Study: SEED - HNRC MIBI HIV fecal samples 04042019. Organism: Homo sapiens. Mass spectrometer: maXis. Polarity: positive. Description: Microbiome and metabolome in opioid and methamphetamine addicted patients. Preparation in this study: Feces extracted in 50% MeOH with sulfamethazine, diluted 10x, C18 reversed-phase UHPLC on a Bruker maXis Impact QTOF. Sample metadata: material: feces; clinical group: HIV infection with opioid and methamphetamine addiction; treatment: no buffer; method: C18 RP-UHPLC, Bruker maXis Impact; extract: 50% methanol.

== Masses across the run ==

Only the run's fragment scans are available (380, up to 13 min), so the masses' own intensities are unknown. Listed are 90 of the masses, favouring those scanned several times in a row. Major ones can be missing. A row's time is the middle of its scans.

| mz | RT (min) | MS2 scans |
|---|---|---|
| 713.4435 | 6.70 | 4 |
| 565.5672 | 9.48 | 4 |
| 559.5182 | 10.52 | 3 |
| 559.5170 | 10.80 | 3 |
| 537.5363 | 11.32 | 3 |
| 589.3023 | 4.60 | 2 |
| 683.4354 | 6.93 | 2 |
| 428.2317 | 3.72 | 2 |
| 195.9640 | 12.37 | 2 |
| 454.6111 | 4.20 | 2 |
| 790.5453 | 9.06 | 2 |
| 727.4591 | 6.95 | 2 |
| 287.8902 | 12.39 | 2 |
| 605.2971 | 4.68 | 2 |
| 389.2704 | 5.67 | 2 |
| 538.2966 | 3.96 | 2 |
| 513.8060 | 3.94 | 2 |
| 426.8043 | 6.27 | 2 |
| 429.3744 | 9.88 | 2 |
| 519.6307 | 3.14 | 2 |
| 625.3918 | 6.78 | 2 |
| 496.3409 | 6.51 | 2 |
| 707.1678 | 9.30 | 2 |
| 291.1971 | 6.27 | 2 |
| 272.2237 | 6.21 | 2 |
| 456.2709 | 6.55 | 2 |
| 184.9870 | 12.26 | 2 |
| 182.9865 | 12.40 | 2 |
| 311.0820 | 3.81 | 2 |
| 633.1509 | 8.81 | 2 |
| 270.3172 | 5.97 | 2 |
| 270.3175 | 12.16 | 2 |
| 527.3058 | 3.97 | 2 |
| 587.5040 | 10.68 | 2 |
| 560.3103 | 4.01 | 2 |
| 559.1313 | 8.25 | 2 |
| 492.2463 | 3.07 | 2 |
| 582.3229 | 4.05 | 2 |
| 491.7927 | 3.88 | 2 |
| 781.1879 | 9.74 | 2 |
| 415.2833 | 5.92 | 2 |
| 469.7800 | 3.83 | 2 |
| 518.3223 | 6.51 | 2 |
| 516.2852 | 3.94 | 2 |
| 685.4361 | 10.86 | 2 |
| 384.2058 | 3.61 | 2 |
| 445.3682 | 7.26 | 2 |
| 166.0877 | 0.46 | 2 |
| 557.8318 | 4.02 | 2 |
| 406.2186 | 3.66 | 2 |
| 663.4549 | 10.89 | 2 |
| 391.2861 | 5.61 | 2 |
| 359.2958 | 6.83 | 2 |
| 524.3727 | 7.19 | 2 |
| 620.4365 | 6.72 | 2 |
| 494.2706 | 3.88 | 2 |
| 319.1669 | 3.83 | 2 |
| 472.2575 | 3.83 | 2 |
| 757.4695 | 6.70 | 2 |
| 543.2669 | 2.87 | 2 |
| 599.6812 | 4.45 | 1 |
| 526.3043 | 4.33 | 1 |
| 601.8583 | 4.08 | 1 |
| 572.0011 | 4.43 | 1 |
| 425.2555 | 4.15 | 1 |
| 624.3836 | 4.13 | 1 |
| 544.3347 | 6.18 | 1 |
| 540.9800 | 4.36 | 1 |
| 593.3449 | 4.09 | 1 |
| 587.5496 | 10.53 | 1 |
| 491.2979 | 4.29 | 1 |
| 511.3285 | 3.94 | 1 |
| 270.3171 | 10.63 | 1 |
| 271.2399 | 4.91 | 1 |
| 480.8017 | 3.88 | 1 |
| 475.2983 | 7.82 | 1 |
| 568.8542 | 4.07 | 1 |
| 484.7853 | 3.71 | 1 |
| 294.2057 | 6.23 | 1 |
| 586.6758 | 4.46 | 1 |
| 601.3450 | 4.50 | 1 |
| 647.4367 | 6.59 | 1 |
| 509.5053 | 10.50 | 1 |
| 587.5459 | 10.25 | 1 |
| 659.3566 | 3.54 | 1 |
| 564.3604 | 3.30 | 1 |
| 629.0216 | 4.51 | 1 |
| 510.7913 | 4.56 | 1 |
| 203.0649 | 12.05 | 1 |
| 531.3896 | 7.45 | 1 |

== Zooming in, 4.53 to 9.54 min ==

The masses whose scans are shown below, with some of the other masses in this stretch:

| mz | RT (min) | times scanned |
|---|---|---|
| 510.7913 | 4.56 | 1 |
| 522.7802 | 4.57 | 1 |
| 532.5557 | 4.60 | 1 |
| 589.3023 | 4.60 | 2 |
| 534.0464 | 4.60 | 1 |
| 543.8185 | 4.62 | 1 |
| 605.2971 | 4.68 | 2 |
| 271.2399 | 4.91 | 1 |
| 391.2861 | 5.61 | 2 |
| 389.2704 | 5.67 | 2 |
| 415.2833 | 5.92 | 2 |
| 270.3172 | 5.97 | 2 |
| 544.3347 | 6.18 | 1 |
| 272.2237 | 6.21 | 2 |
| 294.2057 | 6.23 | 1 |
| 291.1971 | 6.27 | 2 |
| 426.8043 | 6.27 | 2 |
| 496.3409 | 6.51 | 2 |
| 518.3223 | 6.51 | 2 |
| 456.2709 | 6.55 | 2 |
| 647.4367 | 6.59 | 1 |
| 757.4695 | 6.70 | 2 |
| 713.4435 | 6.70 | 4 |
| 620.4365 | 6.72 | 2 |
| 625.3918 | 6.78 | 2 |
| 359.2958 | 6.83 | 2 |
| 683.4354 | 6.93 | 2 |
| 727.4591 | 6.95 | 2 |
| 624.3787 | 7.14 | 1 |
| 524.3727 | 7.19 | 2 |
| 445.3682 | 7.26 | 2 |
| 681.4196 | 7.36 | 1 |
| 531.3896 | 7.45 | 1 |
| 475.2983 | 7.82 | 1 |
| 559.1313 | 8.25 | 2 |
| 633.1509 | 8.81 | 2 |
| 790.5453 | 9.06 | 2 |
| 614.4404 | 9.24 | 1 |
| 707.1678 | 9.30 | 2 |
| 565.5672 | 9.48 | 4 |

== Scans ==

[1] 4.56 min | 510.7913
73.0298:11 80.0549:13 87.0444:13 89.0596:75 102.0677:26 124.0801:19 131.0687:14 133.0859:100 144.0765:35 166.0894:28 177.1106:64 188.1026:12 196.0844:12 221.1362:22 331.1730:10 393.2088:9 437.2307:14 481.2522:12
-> Small ions: 89.0596 C4H9O2+, 87.0444 C4H7O2+, 73.0298 C3H5O2+. Commonly read as 89.0596 (polyethylene glycol unit), though other structures fit.

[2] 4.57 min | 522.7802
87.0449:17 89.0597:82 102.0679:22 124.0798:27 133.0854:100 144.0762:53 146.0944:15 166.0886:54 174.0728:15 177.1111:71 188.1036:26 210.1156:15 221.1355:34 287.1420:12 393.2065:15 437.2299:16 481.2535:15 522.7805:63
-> Small ions: 89.0597 C4H9O2+, 87.0449 C4H7O2+. Commonly read as 89.0597 (polyethylene glycol unit), though other structures fit.

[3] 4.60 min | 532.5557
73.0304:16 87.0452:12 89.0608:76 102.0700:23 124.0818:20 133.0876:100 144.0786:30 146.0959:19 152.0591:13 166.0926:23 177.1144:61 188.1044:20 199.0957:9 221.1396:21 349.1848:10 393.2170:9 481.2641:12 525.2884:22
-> Small ions: 89.0608 C4H9O2+, 87.0452 C4H7O2+. Commonly read as 89.0608 (polyethylene glycol unit), though other structures fit.

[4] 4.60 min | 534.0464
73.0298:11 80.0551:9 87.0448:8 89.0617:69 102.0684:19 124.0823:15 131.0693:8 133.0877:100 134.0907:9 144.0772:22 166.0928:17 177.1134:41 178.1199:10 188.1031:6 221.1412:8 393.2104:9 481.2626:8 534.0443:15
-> Small ions: 144.0772 C5H10N3O2+, 89.0617 C4H9O2+, 87.0448 C4H7O2+, 73.0298 C3H5O2+. Commonly read as 89.0617 (polyethylene glycol unit), though other structures fit.

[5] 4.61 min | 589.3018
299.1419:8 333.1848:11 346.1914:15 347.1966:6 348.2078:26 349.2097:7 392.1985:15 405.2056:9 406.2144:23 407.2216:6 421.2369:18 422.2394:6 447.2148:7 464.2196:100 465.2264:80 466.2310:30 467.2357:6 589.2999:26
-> C33H41N4O6+; most likely C33H40N4O6 as [M+H]+. No structure assigned. Confidence 0.87. Class: Tetrapyrroles and derivatives.
Annotated peaks:
- 464.2196: C26H30N3O5+
- 421.2369: C22H33N2O6+
- 407.2216: C21H31N2O6+
- 406.2144: C24H28N3O3+
- 405.2056: C21H29N2O6+
- 392.1985: C23H26N3O3+
- 346.1914: C19H26N2O4+•
- 333.1848: C18H25N2O4+
- 299.1419: C17H19N2O3+
Structure candidates for C33H40N4O6 [M+H]+, most likely first:
- CC=C1C(=CC2=NC(=Cc3[nH]c(CC4NC(=O)C(CC)=C4C)c(C)c3CCC(=O)O)C(CCC(=O)O)=C2C)NC(=O)C1C (in silico), p=13%
- something else, p=87%

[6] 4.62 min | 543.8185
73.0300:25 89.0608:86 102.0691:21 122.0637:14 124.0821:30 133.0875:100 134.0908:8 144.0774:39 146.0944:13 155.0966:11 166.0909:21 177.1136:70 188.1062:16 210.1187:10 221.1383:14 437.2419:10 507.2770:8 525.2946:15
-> Small ions: 144.0774 C5H10N3O2+, 89.0608 C4H9O2+, 73.0300 C3H5O2+. Commonly read as 89.0608 (polyethylene glycol unit), though other structures fit.

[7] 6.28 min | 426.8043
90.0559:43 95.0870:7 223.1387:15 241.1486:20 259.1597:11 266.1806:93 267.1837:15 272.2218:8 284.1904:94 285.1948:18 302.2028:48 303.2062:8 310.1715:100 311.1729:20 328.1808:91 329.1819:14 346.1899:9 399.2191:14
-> Small ions: 95.0870 C7H11+, 90.0559 C3H8NO2+.

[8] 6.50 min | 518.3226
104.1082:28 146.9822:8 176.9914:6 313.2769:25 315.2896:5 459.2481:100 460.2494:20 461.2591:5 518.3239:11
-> The ion is C24H50NNaO7P+.

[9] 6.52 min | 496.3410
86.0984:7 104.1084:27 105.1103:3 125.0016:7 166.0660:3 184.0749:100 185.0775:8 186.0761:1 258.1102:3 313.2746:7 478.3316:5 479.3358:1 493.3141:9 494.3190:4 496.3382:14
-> Fragments are those of a lysophosphatidylcholine. Mass fits LPC 16:0, C24H50NO7P, as [M+H]+. Branching and the place of the chain on the backbone are not determined.
Annotated peaks:
- 496.3382: precursor
- 478.3316: C24H49NO6P+ (loss of H2O)
- 313.2746: C19H37O3+
- 184.0749: C5H15NO4P+
- 125.0016: C2H6O4P+
- 104.1084: C5H14NO+

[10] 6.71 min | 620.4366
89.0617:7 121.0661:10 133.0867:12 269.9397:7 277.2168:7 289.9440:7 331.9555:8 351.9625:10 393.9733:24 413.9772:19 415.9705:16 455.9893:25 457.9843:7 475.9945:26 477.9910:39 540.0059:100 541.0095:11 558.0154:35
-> The ion is C32H62NO10+. This scan alone may not settle the call. Some main peaks are unassigned, so the spectrum may be mixed.

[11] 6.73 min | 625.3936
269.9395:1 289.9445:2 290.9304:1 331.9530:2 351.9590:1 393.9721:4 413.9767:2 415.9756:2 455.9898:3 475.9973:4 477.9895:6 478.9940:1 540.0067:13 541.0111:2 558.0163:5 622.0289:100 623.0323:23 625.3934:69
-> The ion is C32H58NaO10+. This ion alone may not settle the call. Some main peaks are unassigned, so the spectrum may be mixed.

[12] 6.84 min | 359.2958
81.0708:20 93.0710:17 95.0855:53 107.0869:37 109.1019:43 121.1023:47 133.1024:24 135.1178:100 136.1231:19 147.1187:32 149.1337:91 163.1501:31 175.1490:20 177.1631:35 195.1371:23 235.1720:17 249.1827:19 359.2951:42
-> [M+H-H2O]+ of C24H40O3; best candidate, uncertain: Lithocholic acid, CC(CCC(=O)O)C1CCC2C3CCC4CC(O)CCC4(C)C3CCC12C. Confidence 0.60. Class: Steroids and steroid derivatives.
Annotated peaks:
- 359.2951: precursor
- 235.1720: C15H23O2+
- 175.1490: C13H19+
- 163.1501: C12H19+
- 149.1337: C11H17+
- 147.1187: C11H15+
- 135.1178: C10H15+
- 121.1023: C9H13+
- 109.1019: C8H13+
- 107.0869: C8H11+
- 95.0855: C7H11+
- 93.0710: C7H9+
- 81.0708: C6H9+
Structure candidates for C24H40O3 [M+H-H2O]+, most likely first:
- Lithocholic acid, CC(CCC(=O)O)C1CCC2C3CCC4CC(O)CCC4(C)C3CCC12C, p=60%
- CC(CCC(=O)O)C1CCC2C3CCC4CCCC(O)C4(C)C3CCC12C, p=4%
- 7alpha-Hydroxy-5beta-cholan-24-oic Acid, CC(CCC(=O)O)C1CCC2C3C(O)CC4CCCCC4(C)C3CCC12C, p=3%
- something else, p=33%

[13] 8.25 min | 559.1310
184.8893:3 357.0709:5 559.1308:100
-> Reads as siloxane background ion. This scan alone may not settle the call. Confidence 0.92.

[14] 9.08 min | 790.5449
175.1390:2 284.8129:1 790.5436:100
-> Best ion formula, uncertain: C45H77NO8P+. This scan alone may not settle the call.

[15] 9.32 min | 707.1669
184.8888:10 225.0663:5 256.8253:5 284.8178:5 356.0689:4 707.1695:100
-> Reads as siloxane background ion. This scan alone may not settle the call. Confidence 0.92.

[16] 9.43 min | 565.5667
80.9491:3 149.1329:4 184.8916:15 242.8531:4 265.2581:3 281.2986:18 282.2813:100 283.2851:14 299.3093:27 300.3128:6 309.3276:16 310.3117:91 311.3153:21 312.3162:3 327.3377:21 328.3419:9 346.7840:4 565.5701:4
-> [M+H]+ of C36H72N2O2; probably N-[2-(hexadecanoylamino)ethyl]octadecanamide, CCCCCCCCCCCCCCCCCC(=O)NCCNC(=O)CCCCCCCCCCCCCCC or a near isomer. Confidence 0.73.
Annotated peaks:
- 565.5701: precursor
- 327.3377: C20H43N2O+
- 310.3117: C20H40NO+
- 309.3276: C20H41N2+
- 299.3093: C18H39N2O+
- 282.2813: C18H36NO+
- 281.2986: C18H37N2+

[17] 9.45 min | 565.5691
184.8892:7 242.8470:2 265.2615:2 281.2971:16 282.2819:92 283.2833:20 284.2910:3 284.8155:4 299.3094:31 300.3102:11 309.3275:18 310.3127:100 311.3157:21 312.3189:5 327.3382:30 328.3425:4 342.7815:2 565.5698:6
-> [M+H]+ of C36H72N2O2; probably N-[2-(hexadecanoylamino)ethyl]octadecanamide, CCCCCCCCCCCCCCCCCC(=O)NCCNC(=O)CCCCCCCCCCCCCCC or a near isomer. Confidence 0.73. Class: Fatty Acyls.
Annotated peaks:
- 565.5698: precursor
- 327.3382: C20H43N2O+
- 310.3127: C20H40NO+
- 309.3275: C20H41N2+
- 299.3094: C18H39N2O+
- 282.2819: C18H36NO+
- 281.2971: C18H37N2+

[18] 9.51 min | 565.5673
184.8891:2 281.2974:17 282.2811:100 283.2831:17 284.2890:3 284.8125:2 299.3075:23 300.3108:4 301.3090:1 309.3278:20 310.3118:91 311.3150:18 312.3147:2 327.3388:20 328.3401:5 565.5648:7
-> [M+H]+ of C36H72N2O2; probably N-[2-(hexadecanoylamino)ethyl]octadecanamide, CCCCCCCCCCCCCCCCCC(=O)NCCNC(=O)CCCCCCCCCCCCCCC or a near isomer. Confidence 0.73. Class: Fatty Acyls.
Annotated peaks:
- 327.3388: C20H43N2O+
- 310.3118: C20H40NO+
- 309.3278: C20H41N2+
- 299.3075: C18H39N2O+
- 282.2811: C18H36NO+
- 281.2974: C18H37N2+

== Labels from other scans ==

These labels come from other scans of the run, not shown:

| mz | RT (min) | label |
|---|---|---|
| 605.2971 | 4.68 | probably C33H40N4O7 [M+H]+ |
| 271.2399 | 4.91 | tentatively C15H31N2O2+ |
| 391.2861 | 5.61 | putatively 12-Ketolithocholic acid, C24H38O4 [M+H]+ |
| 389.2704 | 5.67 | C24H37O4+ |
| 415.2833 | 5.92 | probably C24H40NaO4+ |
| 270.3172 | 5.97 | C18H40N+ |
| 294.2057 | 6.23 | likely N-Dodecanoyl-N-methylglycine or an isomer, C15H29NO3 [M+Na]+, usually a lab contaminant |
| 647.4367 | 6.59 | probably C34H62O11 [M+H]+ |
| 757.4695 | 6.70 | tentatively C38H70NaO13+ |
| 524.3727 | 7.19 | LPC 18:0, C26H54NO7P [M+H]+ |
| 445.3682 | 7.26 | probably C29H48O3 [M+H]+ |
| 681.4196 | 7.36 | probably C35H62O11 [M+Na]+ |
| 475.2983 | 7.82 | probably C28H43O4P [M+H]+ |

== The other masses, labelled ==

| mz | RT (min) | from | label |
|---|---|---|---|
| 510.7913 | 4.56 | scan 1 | unassigned |
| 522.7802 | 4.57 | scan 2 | unassigned |
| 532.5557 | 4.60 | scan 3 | unassigned |
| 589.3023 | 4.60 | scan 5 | probably C33H40N4O6 [M+H]+ |
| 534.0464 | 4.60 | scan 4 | unassigned |
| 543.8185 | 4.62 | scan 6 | unassigned |
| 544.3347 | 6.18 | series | likely an ethoxylated polymer, one of a series with steps of C2H4O |
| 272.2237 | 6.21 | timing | probably [M+H]+ of the molecule that gives 294.2057 (likely N-Dodecanoyl-N-methylglycine or an isomer), usually a lab contaminant |
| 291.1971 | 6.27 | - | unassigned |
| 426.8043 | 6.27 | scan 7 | unassigned |
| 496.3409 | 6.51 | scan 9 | LPC 16:0, C24H50NO7P [M+H]+ |
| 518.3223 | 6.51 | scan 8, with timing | probably [M+Na]+ of the molecule that gives 496.3409 (LPC 16:0) |
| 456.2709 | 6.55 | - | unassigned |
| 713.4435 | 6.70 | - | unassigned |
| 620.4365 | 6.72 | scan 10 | probably C32H62NO10+ (the spectrum may be mixed) |
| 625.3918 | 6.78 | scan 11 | probably C32H58NaO10+ (the spectrum may be mixed) |
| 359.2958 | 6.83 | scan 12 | tentatively Lithocholic acid, C24H40O3 [M+H-H2O]+ |
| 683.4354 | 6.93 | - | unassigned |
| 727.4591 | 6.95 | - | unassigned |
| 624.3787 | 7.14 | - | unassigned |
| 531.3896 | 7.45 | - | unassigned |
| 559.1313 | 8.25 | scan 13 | probably a siloxane background ion |
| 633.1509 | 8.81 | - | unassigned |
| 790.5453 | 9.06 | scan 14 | tentatively C45H77NO8P+ |
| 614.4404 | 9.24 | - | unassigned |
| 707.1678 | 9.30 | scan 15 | probably a siloxane background ion |
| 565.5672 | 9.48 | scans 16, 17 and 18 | likely N-[2-(hexadecanoylamino)ethyl]octadecanamide or an isomer, C36H72N2O2 [M+H]+, usually a lab contaminant |

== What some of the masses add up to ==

- At 6.23 min, 2 masses probably come from one molecule, likely N-Dodecanoyl-N-methylglycine or an isomer (C15H29NO3), usually a lab contaminant: 294.2057 [M+Na]+ and 272.2237 [M+H]+.
- At 6.51 min, 2 masses probably come from one molecule, LPC 16:0 (C24H50NO7P): 496.3409 [M+H]+ and 518.3223 [M+Na]+.